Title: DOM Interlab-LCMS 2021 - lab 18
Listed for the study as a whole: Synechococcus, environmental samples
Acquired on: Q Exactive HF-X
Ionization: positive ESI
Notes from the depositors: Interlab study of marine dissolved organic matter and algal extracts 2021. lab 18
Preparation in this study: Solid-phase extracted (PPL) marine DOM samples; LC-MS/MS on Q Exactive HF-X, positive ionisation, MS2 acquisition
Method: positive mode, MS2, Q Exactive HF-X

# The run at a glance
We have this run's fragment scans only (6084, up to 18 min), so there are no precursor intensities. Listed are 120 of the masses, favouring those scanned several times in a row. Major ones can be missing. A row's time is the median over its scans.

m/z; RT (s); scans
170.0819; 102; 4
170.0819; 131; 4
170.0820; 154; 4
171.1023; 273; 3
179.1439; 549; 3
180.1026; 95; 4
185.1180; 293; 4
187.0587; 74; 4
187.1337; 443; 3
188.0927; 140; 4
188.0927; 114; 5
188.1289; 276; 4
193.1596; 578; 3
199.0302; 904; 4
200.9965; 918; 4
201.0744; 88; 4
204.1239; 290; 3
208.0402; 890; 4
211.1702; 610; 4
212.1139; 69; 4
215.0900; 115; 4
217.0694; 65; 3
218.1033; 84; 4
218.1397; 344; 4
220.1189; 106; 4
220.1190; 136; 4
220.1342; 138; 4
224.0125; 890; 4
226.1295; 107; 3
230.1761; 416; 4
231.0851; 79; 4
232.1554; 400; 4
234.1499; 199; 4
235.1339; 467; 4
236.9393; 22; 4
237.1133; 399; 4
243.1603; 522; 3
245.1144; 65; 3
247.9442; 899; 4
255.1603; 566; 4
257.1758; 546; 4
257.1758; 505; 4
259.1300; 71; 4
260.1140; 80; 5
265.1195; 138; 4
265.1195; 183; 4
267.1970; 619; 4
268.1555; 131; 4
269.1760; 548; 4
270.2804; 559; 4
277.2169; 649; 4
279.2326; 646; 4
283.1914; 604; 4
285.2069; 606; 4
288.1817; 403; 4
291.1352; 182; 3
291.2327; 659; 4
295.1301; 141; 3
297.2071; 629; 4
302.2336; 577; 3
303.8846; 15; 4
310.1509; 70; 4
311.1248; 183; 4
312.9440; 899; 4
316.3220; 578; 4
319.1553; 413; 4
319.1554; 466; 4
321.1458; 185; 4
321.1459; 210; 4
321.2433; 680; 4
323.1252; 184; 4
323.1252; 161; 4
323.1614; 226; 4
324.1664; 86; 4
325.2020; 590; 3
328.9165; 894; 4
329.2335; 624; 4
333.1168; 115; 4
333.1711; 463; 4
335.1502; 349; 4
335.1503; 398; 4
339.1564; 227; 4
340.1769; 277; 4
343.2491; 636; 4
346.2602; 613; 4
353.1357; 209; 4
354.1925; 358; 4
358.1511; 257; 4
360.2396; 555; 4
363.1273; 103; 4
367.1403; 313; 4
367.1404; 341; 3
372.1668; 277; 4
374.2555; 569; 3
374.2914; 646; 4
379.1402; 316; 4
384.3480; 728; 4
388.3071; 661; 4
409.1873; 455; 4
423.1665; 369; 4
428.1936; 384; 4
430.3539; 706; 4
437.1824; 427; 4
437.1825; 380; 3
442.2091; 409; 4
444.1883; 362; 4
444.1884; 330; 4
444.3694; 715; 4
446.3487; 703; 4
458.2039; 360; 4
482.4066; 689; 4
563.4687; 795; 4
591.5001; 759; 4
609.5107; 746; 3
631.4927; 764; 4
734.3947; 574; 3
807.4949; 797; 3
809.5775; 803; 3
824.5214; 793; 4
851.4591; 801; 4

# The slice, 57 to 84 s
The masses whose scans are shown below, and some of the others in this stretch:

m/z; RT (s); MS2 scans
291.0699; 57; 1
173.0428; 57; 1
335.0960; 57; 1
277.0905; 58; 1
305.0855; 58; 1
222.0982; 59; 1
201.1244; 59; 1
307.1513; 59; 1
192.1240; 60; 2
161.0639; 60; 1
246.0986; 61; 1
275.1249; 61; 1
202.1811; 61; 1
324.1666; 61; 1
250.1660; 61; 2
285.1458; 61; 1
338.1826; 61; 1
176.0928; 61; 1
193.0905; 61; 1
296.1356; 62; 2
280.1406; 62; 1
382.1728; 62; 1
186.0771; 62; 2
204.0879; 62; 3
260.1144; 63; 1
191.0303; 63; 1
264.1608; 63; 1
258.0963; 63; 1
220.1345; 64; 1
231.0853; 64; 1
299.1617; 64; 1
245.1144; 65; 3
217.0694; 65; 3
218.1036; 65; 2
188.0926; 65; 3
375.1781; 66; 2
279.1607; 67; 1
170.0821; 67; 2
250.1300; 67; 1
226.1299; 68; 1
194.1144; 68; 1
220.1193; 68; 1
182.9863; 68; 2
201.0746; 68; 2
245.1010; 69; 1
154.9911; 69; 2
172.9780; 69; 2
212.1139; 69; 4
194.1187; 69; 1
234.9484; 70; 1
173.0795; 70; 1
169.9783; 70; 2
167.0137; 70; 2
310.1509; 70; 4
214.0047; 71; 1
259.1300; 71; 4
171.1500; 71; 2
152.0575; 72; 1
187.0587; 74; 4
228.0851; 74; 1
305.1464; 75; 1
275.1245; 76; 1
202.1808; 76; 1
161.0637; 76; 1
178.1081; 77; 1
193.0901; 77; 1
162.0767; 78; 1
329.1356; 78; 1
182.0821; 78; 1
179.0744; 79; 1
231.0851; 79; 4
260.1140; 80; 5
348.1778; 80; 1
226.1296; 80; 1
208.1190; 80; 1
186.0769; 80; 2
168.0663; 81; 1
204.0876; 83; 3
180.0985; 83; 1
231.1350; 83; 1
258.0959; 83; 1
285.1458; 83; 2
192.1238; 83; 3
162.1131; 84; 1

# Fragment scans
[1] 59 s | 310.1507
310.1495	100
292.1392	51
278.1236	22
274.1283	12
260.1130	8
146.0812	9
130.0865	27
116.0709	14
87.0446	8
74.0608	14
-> The ion is C12H24NO8+. Confidence 1.00.

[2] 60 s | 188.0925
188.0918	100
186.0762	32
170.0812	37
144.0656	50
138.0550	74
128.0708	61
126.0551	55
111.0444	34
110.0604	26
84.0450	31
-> The ion is C8H14NO4+. Confidence 1.00.

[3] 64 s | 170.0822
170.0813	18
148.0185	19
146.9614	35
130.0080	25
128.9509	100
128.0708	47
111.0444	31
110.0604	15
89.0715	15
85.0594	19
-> Neutral losses: C2H2O to 128.0708, C2H4O2 to 110.0604. The ion is C8H12NO3+. Much of the strong signal is not assigned to this ion.

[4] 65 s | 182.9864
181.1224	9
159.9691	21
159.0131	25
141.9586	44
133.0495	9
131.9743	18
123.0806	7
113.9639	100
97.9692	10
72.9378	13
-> Reads as inorganic or metal-containing ion. Confidence 0.80.

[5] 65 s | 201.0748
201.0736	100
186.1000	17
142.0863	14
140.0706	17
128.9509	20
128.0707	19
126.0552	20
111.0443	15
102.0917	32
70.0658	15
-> Fragments with one fitting formula: 70.0658 C4H8N+. Possible markers: 70.0658 (proline immonium). Formula: undetermined. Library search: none.

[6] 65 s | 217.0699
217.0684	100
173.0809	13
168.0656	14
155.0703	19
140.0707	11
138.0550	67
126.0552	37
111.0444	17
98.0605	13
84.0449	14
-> Neutral losses: CO2 to 173.0809. Tentative composition C7H14NaO6+. The call may need more than this one scan. Much of the strong signal is not assigned to this ion.

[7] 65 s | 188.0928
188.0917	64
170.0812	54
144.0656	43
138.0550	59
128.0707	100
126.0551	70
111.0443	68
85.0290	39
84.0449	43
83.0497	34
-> The ion is C8H14NO4+. Confidence 1.00.

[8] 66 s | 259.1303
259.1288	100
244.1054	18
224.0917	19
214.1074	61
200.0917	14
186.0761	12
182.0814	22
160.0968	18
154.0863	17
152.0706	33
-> The ion is C11H19N2O5+. Confidence 1.00.

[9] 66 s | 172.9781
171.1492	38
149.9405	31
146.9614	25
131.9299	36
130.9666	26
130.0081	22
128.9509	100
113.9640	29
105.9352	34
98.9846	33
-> Probably not a sample metabolite as such: iron adduct ion, FeC5H6N2Na+. Confidence 0.94.

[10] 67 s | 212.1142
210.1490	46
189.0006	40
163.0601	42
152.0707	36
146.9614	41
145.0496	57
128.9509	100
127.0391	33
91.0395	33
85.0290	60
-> The ion is C7H18NO6+. A better scan would help confirm this. Much of the strong signal is not assigned to this ion.

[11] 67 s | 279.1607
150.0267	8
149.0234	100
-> Tentatively Dibutyl phthalate, CCCCOC(=O)c1ccccc1C(=O)OCCCC or a related isomer (C16H22O4, [M+H]+). Confidence 0.51. Likely class: Benzene and substituted derivatives.
Possible structures for C16H22O4 [M+H]+ (probability): Dibutyl phthalate, CCCCOC(=O)c1ccccc1C(=O)OCCCC 32% | Butyl isobutyl phthalate, CCCCOC(=O)c1ccccc1C(=O)OCC(C)C 16% | Octyl hydrogen phthalate, CCCCCCCCOC(=O)c1ccccc1C(=O)O 5% | Diisobutyl phthalate, CC(C)COC(=O)c1ccccc1C(=O)OCC(C)C 5% | something else 42%

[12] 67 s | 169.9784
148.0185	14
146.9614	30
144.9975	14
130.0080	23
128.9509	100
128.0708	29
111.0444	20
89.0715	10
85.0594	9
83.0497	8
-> Probably not a sample metabolite as such: iron adduct ion, FeC4H6N2O2+. Confidence 0.96.

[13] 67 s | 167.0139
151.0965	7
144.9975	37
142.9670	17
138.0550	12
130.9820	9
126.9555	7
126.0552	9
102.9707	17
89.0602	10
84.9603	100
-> Reads as inorganic or metal-containing ion. A better scan would help confirm this. Confidence 0.77.

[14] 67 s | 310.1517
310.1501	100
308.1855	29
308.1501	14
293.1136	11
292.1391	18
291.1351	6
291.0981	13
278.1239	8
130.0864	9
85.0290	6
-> Neutral losses: C6H12O6 to 130.0864. Likely formula C12H23NO8 ([M+H]+, ion C12H24NO8+). A better scan would help confirm this. Confidence 0.84.

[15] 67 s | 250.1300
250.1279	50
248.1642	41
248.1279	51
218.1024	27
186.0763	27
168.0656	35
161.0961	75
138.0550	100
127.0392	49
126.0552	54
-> Neutral losses: CH4O to 218.1024. Likely formula C10H19NO6 ([M+H]+, ion C10H20NO6+). Confidence 0.86.

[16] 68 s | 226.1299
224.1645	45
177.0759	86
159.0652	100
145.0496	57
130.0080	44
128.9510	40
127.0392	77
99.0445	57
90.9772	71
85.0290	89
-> Likely formula C8H16O6 ([M+NH4]+, ion C8H20NO6+). Confidence 0.96.

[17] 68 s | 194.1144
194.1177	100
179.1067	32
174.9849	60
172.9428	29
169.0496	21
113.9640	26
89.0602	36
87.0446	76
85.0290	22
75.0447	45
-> Fragments with one fitting formula: 89.0602 C4H9O2+, 87.0446 C4H7O2+, 85.0290 C4H5O2+, 75.0447 C3H7O2+. Possible markers: 89.0602 (polyethylene glycol unit). Formula: undetermined. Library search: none.

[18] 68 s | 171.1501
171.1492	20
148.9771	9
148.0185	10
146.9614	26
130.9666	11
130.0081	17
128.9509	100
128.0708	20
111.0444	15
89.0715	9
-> Tentative composition C9H19N2O+. A better scan would help confirm this. Much of the strong signal is not assigned to this ion.

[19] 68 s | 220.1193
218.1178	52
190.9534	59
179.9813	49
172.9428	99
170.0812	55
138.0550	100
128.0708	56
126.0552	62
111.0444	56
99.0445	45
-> The ion is C9H18NO5+. Confidence 0.92.
Possible structures for C9H17NO5 [M+H]+ (probability): COC1OC(C)C(O)C(NC(C)=O)C1O 18% | N-[(4,5-dihydroxy-2-methoxyoxan-3-yl)methyl]acetamide, COC1OCC(O)C(O)C1CNC(C)=O 5% | something else 77%

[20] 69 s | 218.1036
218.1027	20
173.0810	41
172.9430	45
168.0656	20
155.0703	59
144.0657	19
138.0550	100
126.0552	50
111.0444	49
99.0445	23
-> The ion is C9H16NO5+. Possibly formed in the source. Confidence 1.00.

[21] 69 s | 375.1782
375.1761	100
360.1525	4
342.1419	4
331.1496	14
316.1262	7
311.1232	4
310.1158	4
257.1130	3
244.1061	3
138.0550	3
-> Likely formula C16H26N2O8 ([M+H]+, ion C16H27N2O8+). Confidence 0.84.

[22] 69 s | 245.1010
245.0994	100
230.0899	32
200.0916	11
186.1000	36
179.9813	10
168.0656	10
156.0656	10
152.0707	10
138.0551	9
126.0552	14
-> Formula: undetermined. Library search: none.

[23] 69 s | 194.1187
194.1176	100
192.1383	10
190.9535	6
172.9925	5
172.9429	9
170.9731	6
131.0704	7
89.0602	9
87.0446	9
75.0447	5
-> Tentative composition C11H16NO2+.

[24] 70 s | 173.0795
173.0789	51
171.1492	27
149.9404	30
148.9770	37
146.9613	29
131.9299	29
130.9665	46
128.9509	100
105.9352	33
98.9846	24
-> Reads as inorganic or metal-containing ion. A better scan would help confirm this. Confidence 0.78.

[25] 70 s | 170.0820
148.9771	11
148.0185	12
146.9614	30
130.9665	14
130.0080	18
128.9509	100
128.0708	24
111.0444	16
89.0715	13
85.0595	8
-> Neutral losses: C2H2O to 128.0708. The ion is C8H12NO3+. Much of the strong signal is not assigned to this ion.

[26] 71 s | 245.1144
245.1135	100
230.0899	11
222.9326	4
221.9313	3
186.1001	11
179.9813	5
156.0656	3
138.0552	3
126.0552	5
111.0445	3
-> Tentative composition C10H17N2O5+. Confidence 0.81.
Possible structures for C10H16N2O5 [M+H]+ (probability): Palythine, COC1=C(N)CC(O)(CO)CC1=NCC(=O)O 38% | CC(=O)NC1COC2C(OCC(N)=O)COC12 3% | something else 59%

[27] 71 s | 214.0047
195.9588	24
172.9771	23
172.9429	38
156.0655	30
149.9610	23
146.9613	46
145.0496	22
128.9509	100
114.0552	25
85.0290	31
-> Reads as inorganic or metal-containing ion. A better scan would help confirm this. Confidence 0.78.

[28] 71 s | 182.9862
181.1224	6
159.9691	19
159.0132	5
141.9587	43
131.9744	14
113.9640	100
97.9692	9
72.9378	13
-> Reads as inorganic or metal-containing ion. Confidence 0.80.

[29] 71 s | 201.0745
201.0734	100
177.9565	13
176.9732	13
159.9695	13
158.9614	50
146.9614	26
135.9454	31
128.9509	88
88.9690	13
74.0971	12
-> Formula: undetermined. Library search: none.

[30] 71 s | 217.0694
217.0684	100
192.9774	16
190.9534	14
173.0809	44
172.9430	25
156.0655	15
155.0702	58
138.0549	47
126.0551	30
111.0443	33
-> The ion is C7H14NaO6+. Another ion of the same compound would help confirm this.

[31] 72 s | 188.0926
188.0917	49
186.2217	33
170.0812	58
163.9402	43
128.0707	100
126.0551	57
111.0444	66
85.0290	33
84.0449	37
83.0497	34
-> The ion is C8H14NO4+. Confidence 1.00.

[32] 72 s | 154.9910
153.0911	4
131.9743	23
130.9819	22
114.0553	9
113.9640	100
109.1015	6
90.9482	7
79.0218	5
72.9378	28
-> Reads as inorganic or metal-containing ion. Confidence 0.80.

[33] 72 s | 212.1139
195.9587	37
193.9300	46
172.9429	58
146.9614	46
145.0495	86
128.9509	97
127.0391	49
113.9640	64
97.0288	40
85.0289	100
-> Tentatively Methyl beta-galactoside, COC1OC(CO)C(O)C(O)C1O or a related isomer (C7H14O6, [M+NH4]+).

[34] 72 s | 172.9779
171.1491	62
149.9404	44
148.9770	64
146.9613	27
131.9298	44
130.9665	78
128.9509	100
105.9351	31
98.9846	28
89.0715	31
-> Reads as inorganic or metal-containing ion. Confidence 0.80.

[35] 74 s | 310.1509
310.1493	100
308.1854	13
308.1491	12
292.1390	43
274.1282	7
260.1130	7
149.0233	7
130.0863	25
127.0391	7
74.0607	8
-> Likely formula C12H23NO8 ([M+H]+, ion C12H24NO8+). Confidence 0.93.

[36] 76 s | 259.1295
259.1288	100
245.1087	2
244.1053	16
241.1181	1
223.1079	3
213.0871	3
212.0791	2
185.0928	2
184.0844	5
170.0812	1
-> Likely formula C11H18N2O5 ([M+H]+, ion C11H19N2O5+). Confidence 1.00.
Possible structures for C11H18N2O5 [M+H]+ (probability): aplysiapalythine C, CN=C1CC(O)(CO)CC(NCC(=O)O)=C1OC 29% | COC1=C(NC=C(O)CO)CC(O)(CO)CC1=N (in silico) 6% | something else 65%

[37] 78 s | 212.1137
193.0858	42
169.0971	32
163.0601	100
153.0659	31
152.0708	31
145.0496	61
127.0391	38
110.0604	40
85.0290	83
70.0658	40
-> The ion is C7H18NO6+. Confidence 0.97.

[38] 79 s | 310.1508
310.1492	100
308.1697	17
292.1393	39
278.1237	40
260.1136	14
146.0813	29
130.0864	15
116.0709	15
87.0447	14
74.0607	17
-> The ion is C12H24NO8+. Confidence 1.00.

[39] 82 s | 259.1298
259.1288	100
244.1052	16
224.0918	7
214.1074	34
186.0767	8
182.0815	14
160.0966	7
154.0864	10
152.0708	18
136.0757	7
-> The ion is C11H19N2O5+. Confidence 1.00.

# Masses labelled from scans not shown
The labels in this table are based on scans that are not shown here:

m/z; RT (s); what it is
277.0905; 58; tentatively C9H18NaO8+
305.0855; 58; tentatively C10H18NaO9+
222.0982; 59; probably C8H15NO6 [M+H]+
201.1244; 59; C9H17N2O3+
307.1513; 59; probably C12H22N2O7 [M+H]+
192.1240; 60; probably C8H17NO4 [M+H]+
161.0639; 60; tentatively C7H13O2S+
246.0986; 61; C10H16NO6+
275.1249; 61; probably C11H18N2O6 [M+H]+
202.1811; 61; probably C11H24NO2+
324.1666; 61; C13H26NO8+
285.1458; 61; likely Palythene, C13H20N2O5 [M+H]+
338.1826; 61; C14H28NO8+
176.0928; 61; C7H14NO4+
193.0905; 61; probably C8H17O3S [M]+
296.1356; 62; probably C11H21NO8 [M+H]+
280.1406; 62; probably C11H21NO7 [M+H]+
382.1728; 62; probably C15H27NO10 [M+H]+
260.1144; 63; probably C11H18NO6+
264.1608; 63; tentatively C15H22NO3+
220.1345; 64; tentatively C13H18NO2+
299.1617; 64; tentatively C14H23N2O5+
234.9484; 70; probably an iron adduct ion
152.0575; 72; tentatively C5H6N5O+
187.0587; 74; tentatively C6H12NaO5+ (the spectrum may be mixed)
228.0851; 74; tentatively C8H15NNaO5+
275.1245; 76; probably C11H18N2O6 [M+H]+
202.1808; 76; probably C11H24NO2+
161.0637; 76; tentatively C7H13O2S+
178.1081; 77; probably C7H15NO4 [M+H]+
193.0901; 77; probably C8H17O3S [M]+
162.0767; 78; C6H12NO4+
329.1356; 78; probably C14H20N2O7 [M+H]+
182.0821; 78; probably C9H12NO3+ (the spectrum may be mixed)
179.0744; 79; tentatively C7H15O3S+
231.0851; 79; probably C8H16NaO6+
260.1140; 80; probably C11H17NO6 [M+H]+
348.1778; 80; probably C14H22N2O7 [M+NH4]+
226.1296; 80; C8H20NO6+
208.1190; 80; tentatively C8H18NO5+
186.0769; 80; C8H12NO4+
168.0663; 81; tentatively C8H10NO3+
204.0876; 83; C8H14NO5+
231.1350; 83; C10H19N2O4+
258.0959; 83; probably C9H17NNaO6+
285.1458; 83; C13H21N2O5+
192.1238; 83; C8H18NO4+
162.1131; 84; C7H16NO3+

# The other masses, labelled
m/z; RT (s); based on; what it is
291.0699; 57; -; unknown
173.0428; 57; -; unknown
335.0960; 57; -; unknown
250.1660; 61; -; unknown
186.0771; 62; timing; probably [M+H-2H2O]+ of the molecule that gives 222.0982 (C8H15NO6)
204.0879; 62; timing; probably [M+H-H2O]+ of the molecule that gives 222.0982 (C8H15NO6)
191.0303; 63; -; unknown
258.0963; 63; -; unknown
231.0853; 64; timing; probably [M+Na]+ of the molecule that gives 226.1299 (C8H16O6)
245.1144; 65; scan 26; tentatively C10H17N2O5+
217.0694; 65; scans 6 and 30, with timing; probably [M+Na]+ of the molecule that gives 212.1139 (tentatively Methyl beta-galactoside or an isomer)
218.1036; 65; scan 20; C9H16NO5+
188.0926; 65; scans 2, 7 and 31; C8H14NO4+
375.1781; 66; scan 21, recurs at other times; probably C16H26N2O8 [M+H]+ (perhaps background, or a peak's tail)
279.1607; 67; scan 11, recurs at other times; tentatively Dibutyl phthalate or an isomer, C16H22O4 [M+H]+, usually a lab contaminant (perhaps background, or a peak's tail)
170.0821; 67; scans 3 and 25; probably C8H12NO3+ (the spectrum may be mixed)
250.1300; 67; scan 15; probably C10H19NO6 [M+H]+
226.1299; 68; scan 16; probably C8H16O6 [M+NH4]+
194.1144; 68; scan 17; unknown
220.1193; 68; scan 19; C9H18NO5+
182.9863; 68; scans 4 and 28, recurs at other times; probably an inorganic or metal-containing ion (perhaps background, or a peak's tail)
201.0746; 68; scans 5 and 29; unknown
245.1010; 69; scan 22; unknown
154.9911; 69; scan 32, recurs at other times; probably an inorganic or metal-containing ion (perhaps background, or a peak's tail)
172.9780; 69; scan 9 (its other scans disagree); probably an iron adduct ion
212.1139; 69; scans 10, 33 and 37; tentatively Methyl beta-galactoside or an isomer, C7H14O6 [M+NH4]+
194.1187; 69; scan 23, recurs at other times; tentatively C11H16NO2+ (perhaps background, or a peak's tail)
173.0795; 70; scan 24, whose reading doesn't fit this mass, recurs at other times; unknown (perhaps background, or a peak's tail)
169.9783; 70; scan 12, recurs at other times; probably an iron adduct ion (perhaps background, or a peak's tail)
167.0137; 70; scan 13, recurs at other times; probably an inorganic or metal-containing ion (perhaps background, or a peak's tail)
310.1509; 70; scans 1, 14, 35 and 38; probably C12H23NO8 [M+H]+
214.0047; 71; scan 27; probably an inorganic or metal-containing ion
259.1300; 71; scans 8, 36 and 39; probably C11H18N2O5 [M+H]+
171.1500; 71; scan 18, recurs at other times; tentatively C9H19N2O+ (the spectrum may be mixed) (perhaps background, or a peak's tail)
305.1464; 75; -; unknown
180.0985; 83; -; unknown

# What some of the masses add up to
- At 59 s, 3 masses probably come from one molecule, C8H15NO6: 222.0982 [M+H]+, 204.0879 [M+H-H2O]+ and 186.0771 [M+H-2H2O]+.
- At 68 s, 2 masses probably come from one molecule, C8H16O6: 226.1299 [M+NH4]+ and 231.0853 [M+Na]+.
- At 69 s, 2 masses probably come from one molecule, tentatively Methyl beta-galactoside or an isomer (C7H14O6): 212.1139 [M+NH4]+ and 217.0694 [M+Na]+.